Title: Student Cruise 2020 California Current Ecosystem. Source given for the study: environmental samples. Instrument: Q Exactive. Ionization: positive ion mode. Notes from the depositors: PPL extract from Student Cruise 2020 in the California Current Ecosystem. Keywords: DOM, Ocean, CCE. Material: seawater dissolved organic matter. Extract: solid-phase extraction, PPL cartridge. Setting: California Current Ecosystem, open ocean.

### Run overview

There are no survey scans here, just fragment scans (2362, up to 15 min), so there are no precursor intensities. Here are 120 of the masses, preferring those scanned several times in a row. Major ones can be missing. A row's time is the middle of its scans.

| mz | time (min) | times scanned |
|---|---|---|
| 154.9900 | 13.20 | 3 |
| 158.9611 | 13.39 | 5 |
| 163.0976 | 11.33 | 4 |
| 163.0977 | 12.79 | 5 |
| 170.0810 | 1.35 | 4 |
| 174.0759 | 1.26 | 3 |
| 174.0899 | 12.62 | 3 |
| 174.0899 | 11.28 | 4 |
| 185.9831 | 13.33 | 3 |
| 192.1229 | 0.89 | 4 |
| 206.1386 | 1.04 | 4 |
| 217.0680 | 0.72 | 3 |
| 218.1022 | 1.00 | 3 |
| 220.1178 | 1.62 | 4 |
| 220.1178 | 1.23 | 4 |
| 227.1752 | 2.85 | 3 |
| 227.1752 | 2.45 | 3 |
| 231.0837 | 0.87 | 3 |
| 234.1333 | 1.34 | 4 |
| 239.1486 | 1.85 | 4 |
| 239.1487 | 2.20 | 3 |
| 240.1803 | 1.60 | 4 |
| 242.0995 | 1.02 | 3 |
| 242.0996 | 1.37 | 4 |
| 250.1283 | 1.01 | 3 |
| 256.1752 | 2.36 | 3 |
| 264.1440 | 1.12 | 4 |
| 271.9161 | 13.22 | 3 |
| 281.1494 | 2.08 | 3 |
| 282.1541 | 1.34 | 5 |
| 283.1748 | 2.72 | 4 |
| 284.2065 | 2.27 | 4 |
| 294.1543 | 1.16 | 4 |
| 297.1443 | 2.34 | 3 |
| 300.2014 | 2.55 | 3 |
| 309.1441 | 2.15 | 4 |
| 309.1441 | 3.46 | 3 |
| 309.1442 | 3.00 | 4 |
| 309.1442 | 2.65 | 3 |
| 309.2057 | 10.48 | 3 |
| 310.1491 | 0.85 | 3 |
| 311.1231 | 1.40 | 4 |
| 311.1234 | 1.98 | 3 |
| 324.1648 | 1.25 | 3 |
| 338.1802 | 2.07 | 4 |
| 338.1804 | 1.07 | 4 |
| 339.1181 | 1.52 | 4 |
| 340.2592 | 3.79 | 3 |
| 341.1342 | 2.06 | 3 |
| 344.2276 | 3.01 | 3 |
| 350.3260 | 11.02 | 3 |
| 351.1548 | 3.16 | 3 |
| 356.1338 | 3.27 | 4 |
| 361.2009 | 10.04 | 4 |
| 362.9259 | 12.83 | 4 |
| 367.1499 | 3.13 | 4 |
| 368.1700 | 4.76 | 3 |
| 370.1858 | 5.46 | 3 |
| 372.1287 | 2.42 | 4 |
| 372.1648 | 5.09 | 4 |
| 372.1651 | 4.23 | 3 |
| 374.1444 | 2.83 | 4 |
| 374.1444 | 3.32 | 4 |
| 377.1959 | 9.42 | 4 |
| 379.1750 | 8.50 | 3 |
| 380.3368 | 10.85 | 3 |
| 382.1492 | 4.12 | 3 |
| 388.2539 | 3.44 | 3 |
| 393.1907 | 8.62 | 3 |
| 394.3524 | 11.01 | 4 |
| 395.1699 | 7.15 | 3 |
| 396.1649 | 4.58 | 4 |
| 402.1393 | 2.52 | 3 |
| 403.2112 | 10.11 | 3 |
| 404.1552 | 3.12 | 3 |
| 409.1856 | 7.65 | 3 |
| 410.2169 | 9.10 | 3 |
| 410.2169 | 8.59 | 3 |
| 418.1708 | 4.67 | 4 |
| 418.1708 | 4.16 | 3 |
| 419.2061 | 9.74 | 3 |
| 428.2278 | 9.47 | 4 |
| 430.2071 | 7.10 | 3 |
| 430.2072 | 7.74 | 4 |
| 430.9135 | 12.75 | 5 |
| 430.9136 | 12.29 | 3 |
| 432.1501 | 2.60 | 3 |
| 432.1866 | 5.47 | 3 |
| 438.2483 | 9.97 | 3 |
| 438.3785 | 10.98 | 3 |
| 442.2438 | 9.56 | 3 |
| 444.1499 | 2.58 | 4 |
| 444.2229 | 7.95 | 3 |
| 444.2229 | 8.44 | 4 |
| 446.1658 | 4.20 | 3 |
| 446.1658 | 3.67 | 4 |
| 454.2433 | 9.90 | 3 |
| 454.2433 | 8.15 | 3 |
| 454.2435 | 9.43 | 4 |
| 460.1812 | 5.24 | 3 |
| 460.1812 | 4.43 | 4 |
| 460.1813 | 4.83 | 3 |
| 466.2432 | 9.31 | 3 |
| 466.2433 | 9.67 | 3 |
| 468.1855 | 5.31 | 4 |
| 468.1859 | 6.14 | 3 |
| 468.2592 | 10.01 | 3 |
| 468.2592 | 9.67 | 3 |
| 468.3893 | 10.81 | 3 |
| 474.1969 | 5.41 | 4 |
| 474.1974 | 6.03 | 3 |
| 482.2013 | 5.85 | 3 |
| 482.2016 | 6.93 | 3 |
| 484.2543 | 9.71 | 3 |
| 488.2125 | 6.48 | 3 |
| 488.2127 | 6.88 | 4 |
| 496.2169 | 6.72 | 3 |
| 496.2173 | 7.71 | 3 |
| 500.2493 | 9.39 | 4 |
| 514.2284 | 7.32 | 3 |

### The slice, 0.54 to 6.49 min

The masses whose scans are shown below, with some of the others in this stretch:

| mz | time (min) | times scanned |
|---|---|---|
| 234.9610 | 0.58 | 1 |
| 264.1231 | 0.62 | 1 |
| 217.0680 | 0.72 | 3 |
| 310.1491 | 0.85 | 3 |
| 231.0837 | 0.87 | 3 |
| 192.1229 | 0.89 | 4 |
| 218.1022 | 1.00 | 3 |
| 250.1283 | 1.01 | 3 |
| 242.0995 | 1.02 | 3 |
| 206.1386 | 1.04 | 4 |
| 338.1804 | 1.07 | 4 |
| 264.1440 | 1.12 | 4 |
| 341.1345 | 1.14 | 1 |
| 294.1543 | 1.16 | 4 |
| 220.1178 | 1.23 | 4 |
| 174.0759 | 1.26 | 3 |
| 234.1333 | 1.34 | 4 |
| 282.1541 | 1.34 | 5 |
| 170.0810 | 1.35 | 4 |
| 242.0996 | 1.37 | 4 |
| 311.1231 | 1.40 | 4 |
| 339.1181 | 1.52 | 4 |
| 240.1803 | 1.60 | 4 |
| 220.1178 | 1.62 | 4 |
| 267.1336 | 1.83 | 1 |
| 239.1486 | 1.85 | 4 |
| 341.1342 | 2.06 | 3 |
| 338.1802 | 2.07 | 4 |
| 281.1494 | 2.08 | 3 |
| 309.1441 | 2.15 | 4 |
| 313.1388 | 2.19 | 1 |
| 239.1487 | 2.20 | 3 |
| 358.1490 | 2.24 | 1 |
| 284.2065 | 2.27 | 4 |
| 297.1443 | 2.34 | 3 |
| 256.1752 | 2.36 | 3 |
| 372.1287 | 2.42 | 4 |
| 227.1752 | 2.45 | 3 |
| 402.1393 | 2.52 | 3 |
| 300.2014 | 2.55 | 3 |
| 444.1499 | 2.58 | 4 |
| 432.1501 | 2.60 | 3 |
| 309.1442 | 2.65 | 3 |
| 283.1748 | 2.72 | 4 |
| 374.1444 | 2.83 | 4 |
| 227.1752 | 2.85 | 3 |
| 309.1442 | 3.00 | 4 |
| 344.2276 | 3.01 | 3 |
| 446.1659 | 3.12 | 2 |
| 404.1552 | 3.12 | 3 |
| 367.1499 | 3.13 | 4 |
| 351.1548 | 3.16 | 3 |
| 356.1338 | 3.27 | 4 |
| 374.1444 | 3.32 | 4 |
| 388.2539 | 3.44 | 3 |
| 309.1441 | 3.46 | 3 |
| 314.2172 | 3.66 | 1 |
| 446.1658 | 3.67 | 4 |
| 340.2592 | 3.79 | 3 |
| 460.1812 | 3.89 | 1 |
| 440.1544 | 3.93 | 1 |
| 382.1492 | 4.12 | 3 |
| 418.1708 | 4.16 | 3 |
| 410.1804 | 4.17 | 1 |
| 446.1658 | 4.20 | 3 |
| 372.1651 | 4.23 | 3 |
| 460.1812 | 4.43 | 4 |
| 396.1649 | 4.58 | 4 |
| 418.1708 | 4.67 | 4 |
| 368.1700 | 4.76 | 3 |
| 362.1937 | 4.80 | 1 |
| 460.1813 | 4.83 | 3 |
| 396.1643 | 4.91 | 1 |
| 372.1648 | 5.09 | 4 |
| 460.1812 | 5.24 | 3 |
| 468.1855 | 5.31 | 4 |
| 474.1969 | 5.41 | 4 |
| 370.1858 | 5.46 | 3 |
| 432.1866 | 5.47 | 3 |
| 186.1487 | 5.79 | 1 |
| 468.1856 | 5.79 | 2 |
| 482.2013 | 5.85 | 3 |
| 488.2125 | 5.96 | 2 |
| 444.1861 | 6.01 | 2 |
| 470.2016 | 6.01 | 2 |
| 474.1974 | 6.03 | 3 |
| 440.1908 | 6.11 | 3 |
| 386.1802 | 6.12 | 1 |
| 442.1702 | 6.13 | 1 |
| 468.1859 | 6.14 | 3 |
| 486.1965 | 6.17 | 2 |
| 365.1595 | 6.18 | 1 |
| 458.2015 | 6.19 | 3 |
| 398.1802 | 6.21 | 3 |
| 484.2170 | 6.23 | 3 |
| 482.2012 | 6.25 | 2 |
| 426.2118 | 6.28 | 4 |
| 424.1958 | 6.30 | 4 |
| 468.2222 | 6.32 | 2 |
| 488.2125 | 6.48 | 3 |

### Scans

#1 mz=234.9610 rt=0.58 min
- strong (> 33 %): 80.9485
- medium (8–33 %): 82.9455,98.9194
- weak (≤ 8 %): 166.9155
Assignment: Likely inorganic or metal-containing ion.

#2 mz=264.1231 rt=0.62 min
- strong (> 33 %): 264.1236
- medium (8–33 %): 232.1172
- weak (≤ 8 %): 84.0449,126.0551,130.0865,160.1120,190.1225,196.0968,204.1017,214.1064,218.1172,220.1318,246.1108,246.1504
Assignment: Best ion formula, uncertain: C14H18NO4+.
Assigned peaks:
84.0449 C4H6NO+
126.0551 C6H8NO2+
130.0865 C6H12NO2+
160.1120 C11H14N+
190.1225 C12H16NO+ (C2H2O3 lost)
196.0968 C10H14NO3+ (C4H4O lost)
204.1017 C12H14NO2+ (C2H4O2 lost)
218.1172 C13H16NO2+ (CH2O2 lost)
264.1236 C14H18NO4+ (precursor)

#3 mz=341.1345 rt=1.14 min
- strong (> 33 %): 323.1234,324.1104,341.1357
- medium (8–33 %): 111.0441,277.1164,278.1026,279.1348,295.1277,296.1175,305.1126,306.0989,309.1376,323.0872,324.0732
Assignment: Ion C15H21N2O7+, likely [M+H]+ of C15H20N2O7; structure open.

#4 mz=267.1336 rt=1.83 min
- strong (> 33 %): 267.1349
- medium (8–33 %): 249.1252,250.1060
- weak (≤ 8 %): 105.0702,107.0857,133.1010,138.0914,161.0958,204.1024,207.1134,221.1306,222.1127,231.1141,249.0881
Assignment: The ion is C13H19N2O4+.
Assigned peaks:
105.0702 C8H9+
107.0857 C8H11+
133.1010 C10H13+
138.0914 C8H12NO+
161.0958 C11H13O+
204.1024 C12H14NO2+ (CH5NO2 lost)
207.1134 C11H15N2O2+ (C2H4O2 lost)
222.1127 C12H16NO3+ (CH3NO lost)
231.1141 C13H15N2O2+ (2 H2O lost)
267.1349 C13H19N2O4+ (precursor)

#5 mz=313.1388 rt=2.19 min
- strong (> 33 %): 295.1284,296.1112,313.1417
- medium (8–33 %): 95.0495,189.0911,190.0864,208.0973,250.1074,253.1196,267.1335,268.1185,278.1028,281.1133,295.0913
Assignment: The ion is C14H21N2O6+.
Assigned peaks:
95.0495 C6H7O+
189.0911 C12H13O2+
190.0864 C11H12NO2+
208.0973 C11H14NO3+
250.1074 C13H16NO4+ (CH5NO2 lost)
253.1196 C12H17N2O4+ (C2H4O2 lost)
268.1185 C13H18NO5+ (CH3NO lost)
278.1028 C14H16NO5+ (H2O + NH3 lost)
281.1133 C13H17N2O5+ (CH4O lost)
313.1417 C14H21N2O6+ (precursor)

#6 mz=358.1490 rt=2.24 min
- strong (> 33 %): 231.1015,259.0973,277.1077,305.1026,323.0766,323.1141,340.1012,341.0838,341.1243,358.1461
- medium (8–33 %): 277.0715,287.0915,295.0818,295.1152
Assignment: Precursor loses NH3 to 341.1243, H2O + NH3 to 323.1141. Formula candidates: C16H24NO8+ 0.89. If C16H24NO8+: fragments: 341.1243 C16H21O8+, 323.1141 C16H19O7+, 305.1026 C16H17O6+, 295.0818 C14H15O7+, 287.0915 C16H15O5+, 277.1077 C15H17O5+, 277.0715 C14H13O6+, 259.0973 C15H15O4+, 231.1015 C14H15O3+.

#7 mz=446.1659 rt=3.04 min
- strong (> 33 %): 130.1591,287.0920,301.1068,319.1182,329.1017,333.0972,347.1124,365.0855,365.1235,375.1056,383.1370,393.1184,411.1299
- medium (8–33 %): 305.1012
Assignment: The ion is C19H28NO11+.
Assigned peaks:
287.0920 C16H15O5+
301.1068 C17H17O5+
319.1182 C17H19O6+
329.1017 C18H17O6+
333.0972 C17H17O7+
347.1124 C18H19O7+
365.1235 C18H21O8+
393.1184 C19H21O9+ (2 H2O + NH3 lost)
411.1299 C19H23O10+ (H2O + NH3 lost)

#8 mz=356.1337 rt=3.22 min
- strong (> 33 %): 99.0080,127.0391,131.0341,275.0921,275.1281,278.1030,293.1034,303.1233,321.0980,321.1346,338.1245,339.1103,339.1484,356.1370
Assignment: The ion is C16H22NO8+.
Assigned peaks:
99.0080 C4H3O3+
127.0391 C6H7O3+
131.0341 C5H7O4+
275.0921 C15H15O5+
278.1030 C14H16NO5+ (C2H6O3 lost)
293.1034 C15H17O6+ (CH5NO2 lost)
321.0980 C16H17O7+ (H2O + NH3 lost)
338.1245 C16H20NO7+ (H2O lost)
356.1370 C16H22NO8+ (precursor)

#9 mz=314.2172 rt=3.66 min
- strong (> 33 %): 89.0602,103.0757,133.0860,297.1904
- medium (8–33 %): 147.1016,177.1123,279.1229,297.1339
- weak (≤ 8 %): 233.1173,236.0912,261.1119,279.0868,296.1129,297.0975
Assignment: Ion C13H32NO7+, likely [M+NH4]+ of C13H28O7; structure open.
Assigned peaks:
89.0602 C4H9O2+
103.0757 C5H11O2+
133.0860 C6H13O3+
147.1016 C7H15O3+
Chance of each structure for C13H28O7 [M+NH4]+:
hexaethylene glycol monomethyl ether, COCCOCCOCCOCCOCCOCCO 46%
other 54%

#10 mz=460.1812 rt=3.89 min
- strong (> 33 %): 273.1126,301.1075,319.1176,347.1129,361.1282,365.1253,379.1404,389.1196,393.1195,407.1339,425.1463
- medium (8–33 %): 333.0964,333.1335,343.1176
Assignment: Ion C20H30NO11+, likely [M+NH4]+ of C20H26O11; structure open.
Assigned peaks:
301.1075 C17H17O5+
319.1176 C17H19O6+
333.1335 C18H21O6+
343.1176 C19H19O6+
347.1129 C18H19O7+
361.1282 C19H21O7+
365.1253 C18H21O8+
379.1404 C19H23O8+
393.1195 C19H21O9+
407.1339 C20H23O9+ (2 H2O + NH3 lost)
425.1463 C20H25O10+ (H2O + NH3 lost)

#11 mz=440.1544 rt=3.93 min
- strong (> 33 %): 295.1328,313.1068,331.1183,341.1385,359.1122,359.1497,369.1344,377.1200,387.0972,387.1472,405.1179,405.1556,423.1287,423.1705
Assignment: Precursor loses NH3 to 423.1287, H2O + NH3 to 405.1179.

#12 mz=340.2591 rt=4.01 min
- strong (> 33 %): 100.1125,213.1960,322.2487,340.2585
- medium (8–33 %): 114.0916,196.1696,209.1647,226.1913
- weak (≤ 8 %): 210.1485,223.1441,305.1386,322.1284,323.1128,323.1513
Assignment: Ion C18H34N3O3+, likely [M+H]+ of C18H33N3O3; structure open. Class: Lactams.
Assigned peaks:
100.1125 C6H14N+
114.0916 C6H12NO+
196.1696 C12H22NO+
209.1647 C12H21N2O+
210.1485 C12H20NO2+
213.1960 C12H25N2O+
223.1441 C12H19N2O2+
226.1913 C12H24N3O+
322.2487 C18H32N3O2+ (H2O lost)
340.2585 C18H34N3O3+ (precursor)
Chance of each structure for C18H33N3O3 [M+H]+:
O=C1CCCCCNC(=O)CCCCC(=O)NCCCCCCN1 (in silico) 17%
O=C1CCCCCNC(=O)CCCCCNC(=O)CCCCCN1 12%
other 71%

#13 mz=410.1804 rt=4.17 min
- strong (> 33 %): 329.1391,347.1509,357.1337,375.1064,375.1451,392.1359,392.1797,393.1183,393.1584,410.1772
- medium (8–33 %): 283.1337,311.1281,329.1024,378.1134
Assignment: Precursor loses H2O + NH3 to 375.1451.

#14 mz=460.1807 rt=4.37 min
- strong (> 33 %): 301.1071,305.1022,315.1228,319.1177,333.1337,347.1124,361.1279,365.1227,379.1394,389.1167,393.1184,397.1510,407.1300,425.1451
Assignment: The ion is C20H30NO11+.
Assigned peaks:
301.1071 C17H17O5+
315.1228 C18H19O5+
319.1177 C17H19O6+
333.1337 C18H21O6+
347.1124 C18H19O7+
361.1279 C19H21O7+
379.1394 C19H23O8+
393.1184 C19H21O9+
397.1510 C19H25O9+ (CH5NO2 lost)
425.1451 C20H25O10+ (H2O + NH3 lost)

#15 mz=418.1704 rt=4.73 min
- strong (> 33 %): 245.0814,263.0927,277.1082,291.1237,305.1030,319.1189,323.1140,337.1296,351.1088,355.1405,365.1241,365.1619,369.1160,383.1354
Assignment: Ion C18H28NO10+, likely [M+NH4]+ of C18H24O10; structure open.
Assigned peaks:
277.1082 C15H17O5+
291.1237 C16H19O5+
305.1030 C16H17O6+
319.1189 C17H19O6+
323.1140 C16H19O7+
337.1296 C17H21O7+
351.1088 C17H19O8+
355.1405 C17H23O8+ (CH5NO2 lost)
365.1241 C18H21O8+ (2 H2O + NH3 lost)
383.1354 C18H23O9+ (H2O + NH3 lost)

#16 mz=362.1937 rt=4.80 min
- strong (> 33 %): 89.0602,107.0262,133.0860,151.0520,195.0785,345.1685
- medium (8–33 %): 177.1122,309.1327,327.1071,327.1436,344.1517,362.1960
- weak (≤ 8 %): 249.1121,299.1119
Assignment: Ion C14H33ClNO7+, likely [M+NH4]+ of C14H29ClO7; structure open.
Assigned peaks:
89.0602 C4H9O2+
107.0262 C4H8ClO+
133.0860 C6H13O3+
151.0520 C6H12ClO2+
177.1122 C8H17O4+
195.0785 C8H16ClO3+
345.1685 C14H30ClO7+ (NH3 lost)
362.1960 C14H33ClNO7+ (precursor)
Chance of each structure for C14H29ClO7 [M+NH4]+:
OCCOCCOCCOCCOCCOCCOCCCl 43%
other 57%

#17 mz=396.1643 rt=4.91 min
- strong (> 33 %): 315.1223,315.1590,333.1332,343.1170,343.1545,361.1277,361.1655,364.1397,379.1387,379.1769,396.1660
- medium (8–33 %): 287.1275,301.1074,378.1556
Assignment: The ion is C19H26NO8+.
Assigned peaks:
301.1074 C17H17O5+
333.1332 C18H21O6+ (CH5NO2 lost)
364.1397 C18H22NO7+ (CH4O lost)
378.1556 C19H24NO7+ (H2O lost)
379.1387 C19H23O8+ (NH3 lost)
396.1660 C19H26NO8+ (precursor)

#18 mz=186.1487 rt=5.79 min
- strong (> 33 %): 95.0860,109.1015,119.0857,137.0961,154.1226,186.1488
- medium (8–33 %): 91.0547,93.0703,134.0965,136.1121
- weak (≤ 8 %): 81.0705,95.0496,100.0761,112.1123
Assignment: The ion is C10H20NO2+.
Assigned peaks:
81.0705 C6H9+
91.0547 C7H7+
93.0703 C7H9+
95.0496 C6H7O+
95.0860 C7H11+ (C3H9NO2 lost)
100.0761 C5H10NO+ (C5H10O lost)
109.1015 C8H13+ (C2H7NO2 lost)
112.1123 C7H14N+ (C3H6O2 lost)
119.0857 C9H11+
134.0965 C9H12N+
136.1121 C9H14N+
137.0961 C9H13O+
154.1226 C9H16NO+ (CH4O lost)
186.1488 C10H20NO2+ (precursor)

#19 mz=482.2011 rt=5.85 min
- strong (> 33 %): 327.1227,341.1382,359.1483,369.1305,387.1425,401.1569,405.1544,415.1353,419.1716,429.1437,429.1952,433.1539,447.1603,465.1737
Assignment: Ion C23H32NO10+, likely [M+NH4]+ of C23H28O10; structure open.

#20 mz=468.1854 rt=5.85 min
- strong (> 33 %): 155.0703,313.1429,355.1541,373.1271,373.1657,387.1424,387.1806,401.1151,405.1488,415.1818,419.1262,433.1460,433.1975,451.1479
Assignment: Best ion formula, uncertain: C22H30NO10+.

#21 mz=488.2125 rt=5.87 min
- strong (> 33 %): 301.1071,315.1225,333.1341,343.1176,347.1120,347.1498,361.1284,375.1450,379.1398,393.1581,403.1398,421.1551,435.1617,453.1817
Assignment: Ion C22H34NO11+, likely [M+NH4]+ of C22H30O11; structure open.

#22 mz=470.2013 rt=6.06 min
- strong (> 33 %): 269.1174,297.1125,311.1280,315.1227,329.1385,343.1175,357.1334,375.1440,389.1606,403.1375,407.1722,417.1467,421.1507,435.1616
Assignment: Ion C22H32NO10+, likely [M+NH4]+ of C22H28O10; structure open.
Assigned peaks:
311.1280 C19H19O4+
329.1385 C19H21O5+
343.1175 C19H19O6+
357.1334 C20H21O6+
375.1440 C20H23O7+
389.1606 C21H25O7+
407.1722 C21H27O8+ (CH5NO2 lost)
421.1507 C21H25O9+

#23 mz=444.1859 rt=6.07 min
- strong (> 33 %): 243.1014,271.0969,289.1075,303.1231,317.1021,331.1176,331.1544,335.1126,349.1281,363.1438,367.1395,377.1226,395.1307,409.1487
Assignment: Ion C20H30NO10+, likely [M+NH4]+ of C20H26O10; structure open.
Assigned peaks:
243.1014 C15H15O3+
303.1231 C17H19O5+
317.1021 C17H17O6+
331.1176 C18H19O6+
331.1544 C19H23O5+
335.1126 C17H19O7+
349.1281 C18H21O7+
363.1438 C19H23O7+
367.1395 C18H23O8+ (C2H7NO2 lost)

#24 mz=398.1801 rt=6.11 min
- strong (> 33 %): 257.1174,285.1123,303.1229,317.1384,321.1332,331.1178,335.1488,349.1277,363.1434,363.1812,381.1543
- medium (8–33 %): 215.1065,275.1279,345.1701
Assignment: Ion C19H28NO8+, likely [M+NH4]+ of C19H24O8; structure open.
Assigned peaks:
215.1065 C14H15O2+
257.1174 C16H17O3+
275.1279 C16H19O4+
285.1123 C17H17O4+
303.1229 C17H19O5+
317.1384 C18H21O5+
321.1332 C17H21O6+ (C2H7NO2 lost)
331.1178 C18H19O6+
335.1488 C18H23O6+ (CH5NO2 lost)
381.1543 C19H25O8+ (NH3 lost)

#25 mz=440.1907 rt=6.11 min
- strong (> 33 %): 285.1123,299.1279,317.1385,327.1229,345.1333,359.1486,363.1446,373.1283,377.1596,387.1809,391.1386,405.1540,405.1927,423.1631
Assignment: Ion C21H30NO9+, likely [M+NH4]+ of C21H26O9; structure open.
Assigned peaks:
299.1279 C18H19O4+
317.1385 C18H21O5+
327.1229 C19H19O5+
345.1333 C19H21O6+
363.1446 C19H23O7+ (C2H7NO2 lost)
373.1283 C20H21O7+
377.1596 C20H25O7+ (CH5NO2 lost)
391.1386 C20H23O8+

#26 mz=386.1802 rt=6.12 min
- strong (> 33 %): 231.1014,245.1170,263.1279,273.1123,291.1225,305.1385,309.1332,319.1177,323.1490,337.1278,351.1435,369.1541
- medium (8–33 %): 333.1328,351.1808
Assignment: Ion C18H28NO8+, likely [M+NH4]+ of C18H24O8; structure open.
Assigned peaks:
245.1170 C15H17O3+
263.1279 C15H19O4+
273.1123 C16H17O4+
291.1225 C16H19O5+
305.1385 C17H21O5+
309.1332 C16H21O6+ (C2H7NO2 lost)
319.1177 C17H19O6+
323.1490 C17H23O6+ (CH5NO2 lost)
369.1541 C18H25O8+ (NH3 lost)

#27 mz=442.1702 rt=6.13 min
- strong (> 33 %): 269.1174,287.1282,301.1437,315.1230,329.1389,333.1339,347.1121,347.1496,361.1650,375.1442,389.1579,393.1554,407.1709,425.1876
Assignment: Ion C20H28NO10+, likely [M+NH4]+ of C20H24O10; structure open.
Assigned peaks:
269.1174 C17H17O3+
287.1282 C17H19O4+
301.1437 C18H21O4+
315.1230 C18H19O5+
329.1389 C19H21O5+
333.1339 C18H21O6+
347.1496 C19H23O6+ (CH5NO4 lost)

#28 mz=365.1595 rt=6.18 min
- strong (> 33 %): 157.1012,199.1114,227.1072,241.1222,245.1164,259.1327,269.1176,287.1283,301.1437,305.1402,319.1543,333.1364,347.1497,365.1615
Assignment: The ion is C19H25O7+.
Assigned peaks:
157.1012 C12H13+
199.1114 C14H15O+
227.1072 C15H15O2+
241.1222 C16H17O2+
259.1327 C16H19O3+
269.1176 C17H17O3+
287.1283 C17H19O4+ (C2H6O3 lost)
301.1437 C18H21O4+ (CH2O2 + H2O lost)
305.1402 C17H21O5+ (C2H4O2 lost)
319.1543 C18H23O5+ (CH2O2 lost)
347.1497 C19H23O6+ (H2O lost)
365.1615 C19H25O7+ (precursor)

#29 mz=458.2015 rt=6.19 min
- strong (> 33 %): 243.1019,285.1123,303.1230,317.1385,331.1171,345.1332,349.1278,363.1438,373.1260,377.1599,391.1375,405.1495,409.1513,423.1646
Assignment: Ion C21H32NO10+, likely [M+NH4]+ of C21H28O10; structure open.
Assigned peaks:
243.1019 C15H15O3+
317.1385 C18H21O5+
345.1332 C19H21O6+
363.1438 C19H23O7+
377.1599 C20H25O7+
409.1513 C20H25O9+
423.1646 C21H27O9+ (H2O + NH3 lost)

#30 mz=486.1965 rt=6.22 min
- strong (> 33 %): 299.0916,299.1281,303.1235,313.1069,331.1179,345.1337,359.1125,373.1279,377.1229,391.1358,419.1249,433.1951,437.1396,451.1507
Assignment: The ion is C22H32NO11+.
Assigned peaks:
303.1235 C17H19O5+
345.1337 C19H21O6+
359.1125 C19H19O7+
373.1279 C20H21O7+
377.1229 C19H21O8+
433.1951 C19H31NO10+•

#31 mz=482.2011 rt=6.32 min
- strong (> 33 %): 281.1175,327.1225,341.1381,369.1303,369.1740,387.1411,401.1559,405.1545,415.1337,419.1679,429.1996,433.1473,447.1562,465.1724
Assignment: The ion is C23H32NO10+.

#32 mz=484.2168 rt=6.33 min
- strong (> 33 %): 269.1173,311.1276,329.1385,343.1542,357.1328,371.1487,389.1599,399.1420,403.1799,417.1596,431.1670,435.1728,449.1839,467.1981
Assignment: The ion is C23H34NO10+.

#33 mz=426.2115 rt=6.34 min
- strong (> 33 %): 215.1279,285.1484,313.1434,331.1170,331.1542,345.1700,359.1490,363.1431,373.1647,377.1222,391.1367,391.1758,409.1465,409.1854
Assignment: Best ion formula, uncertain: C21H32NO8+.
Assigned peaks:
215.1279 C11H19O4+
285.1484 C18H21O3+
313.1434 C19H21O4+
331.1542 C19H23O5+
345.1700 C20H25O5+
359.1490 C20H23O6+
373.1647 C21H25O6+ (2 H2O + NH3 lost)
391.1758 C21H27O7+ (H2O + NH3 lost)
409.1854 C21H29O8+ (NH3 lost)

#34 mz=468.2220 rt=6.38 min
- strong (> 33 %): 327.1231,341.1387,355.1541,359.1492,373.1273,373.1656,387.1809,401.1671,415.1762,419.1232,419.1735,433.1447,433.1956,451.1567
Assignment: The ion is C23H34NO9+.

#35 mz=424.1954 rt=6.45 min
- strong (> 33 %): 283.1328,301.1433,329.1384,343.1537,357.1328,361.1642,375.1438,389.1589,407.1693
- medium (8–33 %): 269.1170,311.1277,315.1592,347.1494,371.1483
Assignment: Ion C21H30NO8+, likely [M+NH4]+ of C21H26O8; structure open.
Assigned peaks:
283.1328 C18H19O3+
301.1433 C18H21O4+
311.1277 C19H19O4+
315.1592 C19H23O4+
329.1384 C19H21O5+
343.1537 C20H23O5+
347.1494 C19H23O6+ (C2H7NO2 lost)
375.1438 C20H23O7+

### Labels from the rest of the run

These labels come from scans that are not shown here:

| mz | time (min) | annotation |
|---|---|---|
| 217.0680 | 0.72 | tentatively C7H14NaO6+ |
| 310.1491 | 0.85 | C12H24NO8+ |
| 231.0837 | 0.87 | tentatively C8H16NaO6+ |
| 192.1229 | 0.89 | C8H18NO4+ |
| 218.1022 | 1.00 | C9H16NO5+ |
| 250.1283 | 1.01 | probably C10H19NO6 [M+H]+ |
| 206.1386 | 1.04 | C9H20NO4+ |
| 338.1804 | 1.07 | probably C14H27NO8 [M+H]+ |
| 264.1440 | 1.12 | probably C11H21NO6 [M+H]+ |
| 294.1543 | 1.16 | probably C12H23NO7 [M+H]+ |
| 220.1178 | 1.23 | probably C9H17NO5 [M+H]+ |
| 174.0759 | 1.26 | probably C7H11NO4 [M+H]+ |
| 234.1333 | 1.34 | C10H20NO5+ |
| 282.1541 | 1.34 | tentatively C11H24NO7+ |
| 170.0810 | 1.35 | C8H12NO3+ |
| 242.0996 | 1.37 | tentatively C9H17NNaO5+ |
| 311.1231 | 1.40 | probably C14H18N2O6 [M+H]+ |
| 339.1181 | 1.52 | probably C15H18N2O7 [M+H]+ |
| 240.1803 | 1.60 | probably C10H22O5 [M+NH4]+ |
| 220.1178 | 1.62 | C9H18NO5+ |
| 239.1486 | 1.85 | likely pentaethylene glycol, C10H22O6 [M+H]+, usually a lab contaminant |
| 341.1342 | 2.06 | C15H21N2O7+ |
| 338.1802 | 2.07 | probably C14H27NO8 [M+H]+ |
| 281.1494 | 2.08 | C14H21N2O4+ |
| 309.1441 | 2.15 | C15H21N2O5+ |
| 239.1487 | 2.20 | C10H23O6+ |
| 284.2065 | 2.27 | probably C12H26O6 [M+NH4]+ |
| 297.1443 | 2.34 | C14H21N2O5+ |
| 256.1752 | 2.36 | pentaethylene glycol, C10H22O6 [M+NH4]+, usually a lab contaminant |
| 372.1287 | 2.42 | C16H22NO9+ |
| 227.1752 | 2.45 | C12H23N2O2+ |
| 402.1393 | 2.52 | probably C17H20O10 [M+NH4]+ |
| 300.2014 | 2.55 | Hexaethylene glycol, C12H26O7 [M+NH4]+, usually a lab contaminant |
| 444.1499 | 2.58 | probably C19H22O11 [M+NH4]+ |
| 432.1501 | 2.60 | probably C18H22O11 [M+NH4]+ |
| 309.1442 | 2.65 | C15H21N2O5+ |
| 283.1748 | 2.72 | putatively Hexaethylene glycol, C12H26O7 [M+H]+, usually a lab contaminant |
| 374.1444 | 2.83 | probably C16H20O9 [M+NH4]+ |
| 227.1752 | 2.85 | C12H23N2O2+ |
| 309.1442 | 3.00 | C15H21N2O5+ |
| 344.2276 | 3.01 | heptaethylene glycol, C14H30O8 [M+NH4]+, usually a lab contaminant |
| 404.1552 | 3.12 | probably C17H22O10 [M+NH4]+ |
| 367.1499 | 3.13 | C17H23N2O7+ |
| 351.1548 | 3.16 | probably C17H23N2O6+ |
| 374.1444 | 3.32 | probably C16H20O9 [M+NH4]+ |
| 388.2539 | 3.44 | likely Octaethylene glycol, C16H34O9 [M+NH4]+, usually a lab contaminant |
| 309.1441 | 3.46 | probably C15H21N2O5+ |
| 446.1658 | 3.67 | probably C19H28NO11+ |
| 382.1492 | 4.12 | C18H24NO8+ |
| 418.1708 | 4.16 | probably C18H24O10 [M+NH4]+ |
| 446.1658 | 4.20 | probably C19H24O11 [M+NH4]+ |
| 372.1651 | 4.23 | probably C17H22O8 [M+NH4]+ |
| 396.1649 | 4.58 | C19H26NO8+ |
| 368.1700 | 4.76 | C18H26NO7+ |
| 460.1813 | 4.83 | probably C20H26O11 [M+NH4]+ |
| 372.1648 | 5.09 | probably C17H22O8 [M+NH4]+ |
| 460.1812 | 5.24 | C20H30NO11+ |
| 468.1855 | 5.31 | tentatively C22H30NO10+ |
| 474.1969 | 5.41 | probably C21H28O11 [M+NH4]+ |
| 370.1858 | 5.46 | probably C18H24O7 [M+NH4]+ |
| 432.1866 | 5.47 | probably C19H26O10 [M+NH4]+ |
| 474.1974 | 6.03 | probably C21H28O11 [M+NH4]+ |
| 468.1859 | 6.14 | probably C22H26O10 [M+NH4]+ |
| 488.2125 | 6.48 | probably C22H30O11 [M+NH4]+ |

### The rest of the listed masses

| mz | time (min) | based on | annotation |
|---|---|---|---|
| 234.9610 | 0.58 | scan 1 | probably an inorganic or metal-containing ion |
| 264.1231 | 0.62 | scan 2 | tentatively C14H18NO4+ |
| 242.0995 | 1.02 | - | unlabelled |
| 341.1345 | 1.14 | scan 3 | probably C15H20N2O7 [M+H]+ |
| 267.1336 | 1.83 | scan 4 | C13H19N2O4+ |
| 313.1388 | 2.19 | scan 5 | C14H21N2O6+ |
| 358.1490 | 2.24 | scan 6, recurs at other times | unlabelled (perhaps background, or a peak's tail) |
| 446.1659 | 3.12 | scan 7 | C19H28NO11+ |
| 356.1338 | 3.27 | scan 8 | C16H22NO8+ |
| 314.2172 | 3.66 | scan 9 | probably C13H28O7 [M+NH4]+ |
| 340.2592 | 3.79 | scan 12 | probably C18H33N3O3 [M+H]+ |
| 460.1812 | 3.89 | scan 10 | probably C20H26O11 [M+NH4]+ |
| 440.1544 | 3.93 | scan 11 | unlabelled |
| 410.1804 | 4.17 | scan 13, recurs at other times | unlabelled (perhaps background, or a peak's tail) |
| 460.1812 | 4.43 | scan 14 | C20H30NO11+ |
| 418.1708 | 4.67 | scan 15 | probably C18H24O10 [M+NH4]+ |
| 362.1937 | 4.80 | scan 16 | probably C14H29ClO7 [M+NH4]+ |
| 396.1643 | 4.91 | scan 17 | C19H26NO8+ |
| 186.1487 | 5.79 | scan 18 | C10H20NO2+ |
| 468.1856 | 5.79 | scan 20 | tentatively C22H30NO10+ |
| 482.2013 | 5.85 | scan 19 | probably C23H28O10 [M+NH4]+ |
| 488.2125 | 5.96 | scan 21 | probably C22H30O11 [M+NH4]+ |
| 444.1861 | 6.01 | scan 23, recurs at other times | probably C20H26O10 [M+NH4]+ (perhaps background, or a peak's tail) |
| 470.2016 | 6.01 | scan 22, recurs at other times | probably C22H28O10 [M+NH4]+ (perhaps background, or a peak's tail) |
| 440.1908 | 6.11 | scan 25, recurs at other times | probably C21H26O9 [M+NH4]+ (perhaps background, or a peak's tail) |
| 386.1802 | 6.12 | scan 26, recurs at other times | probably C18H24O8 [M+NH4]+ (perhaps background, or a peak's tail) |
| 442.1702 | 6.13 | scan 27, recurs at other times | probably C20H24O10 [M+NH4]+ (perhaps background, or a peak's tail) |
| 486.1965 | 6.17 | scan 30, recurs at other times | C22H32NO11+ (perhaps background, or a peak's tail) |
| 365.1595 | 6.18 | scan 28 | C19H25O7+ |
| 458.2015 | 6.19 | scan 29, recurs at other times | probably C21H28O10 [M+NH4]+ (perhaps background, or a peak's tail) |
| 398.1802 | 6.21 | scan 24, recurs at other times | probably C19H24O8 [M+NH4]+ (perhaps background, or a peak's tail) |
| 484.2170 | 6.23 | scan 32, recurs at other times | probably C23H34NO10+ (perhaps background, or a peak's tail) |
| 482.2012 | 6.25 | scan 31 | probably C23H32NO10+ |
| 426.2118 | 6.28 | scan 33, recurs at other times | tentatively C21H32NO8+ (perhaps background, or a peak's tail) |
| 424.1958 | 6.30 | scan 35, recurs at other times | probably C21H26O8 [M+NH4]+ (perhaps background, or a peak's tail) |
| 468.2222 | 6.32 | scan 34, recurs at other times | probably C23H34NO9+ (perhaps background, or a peak's tail) |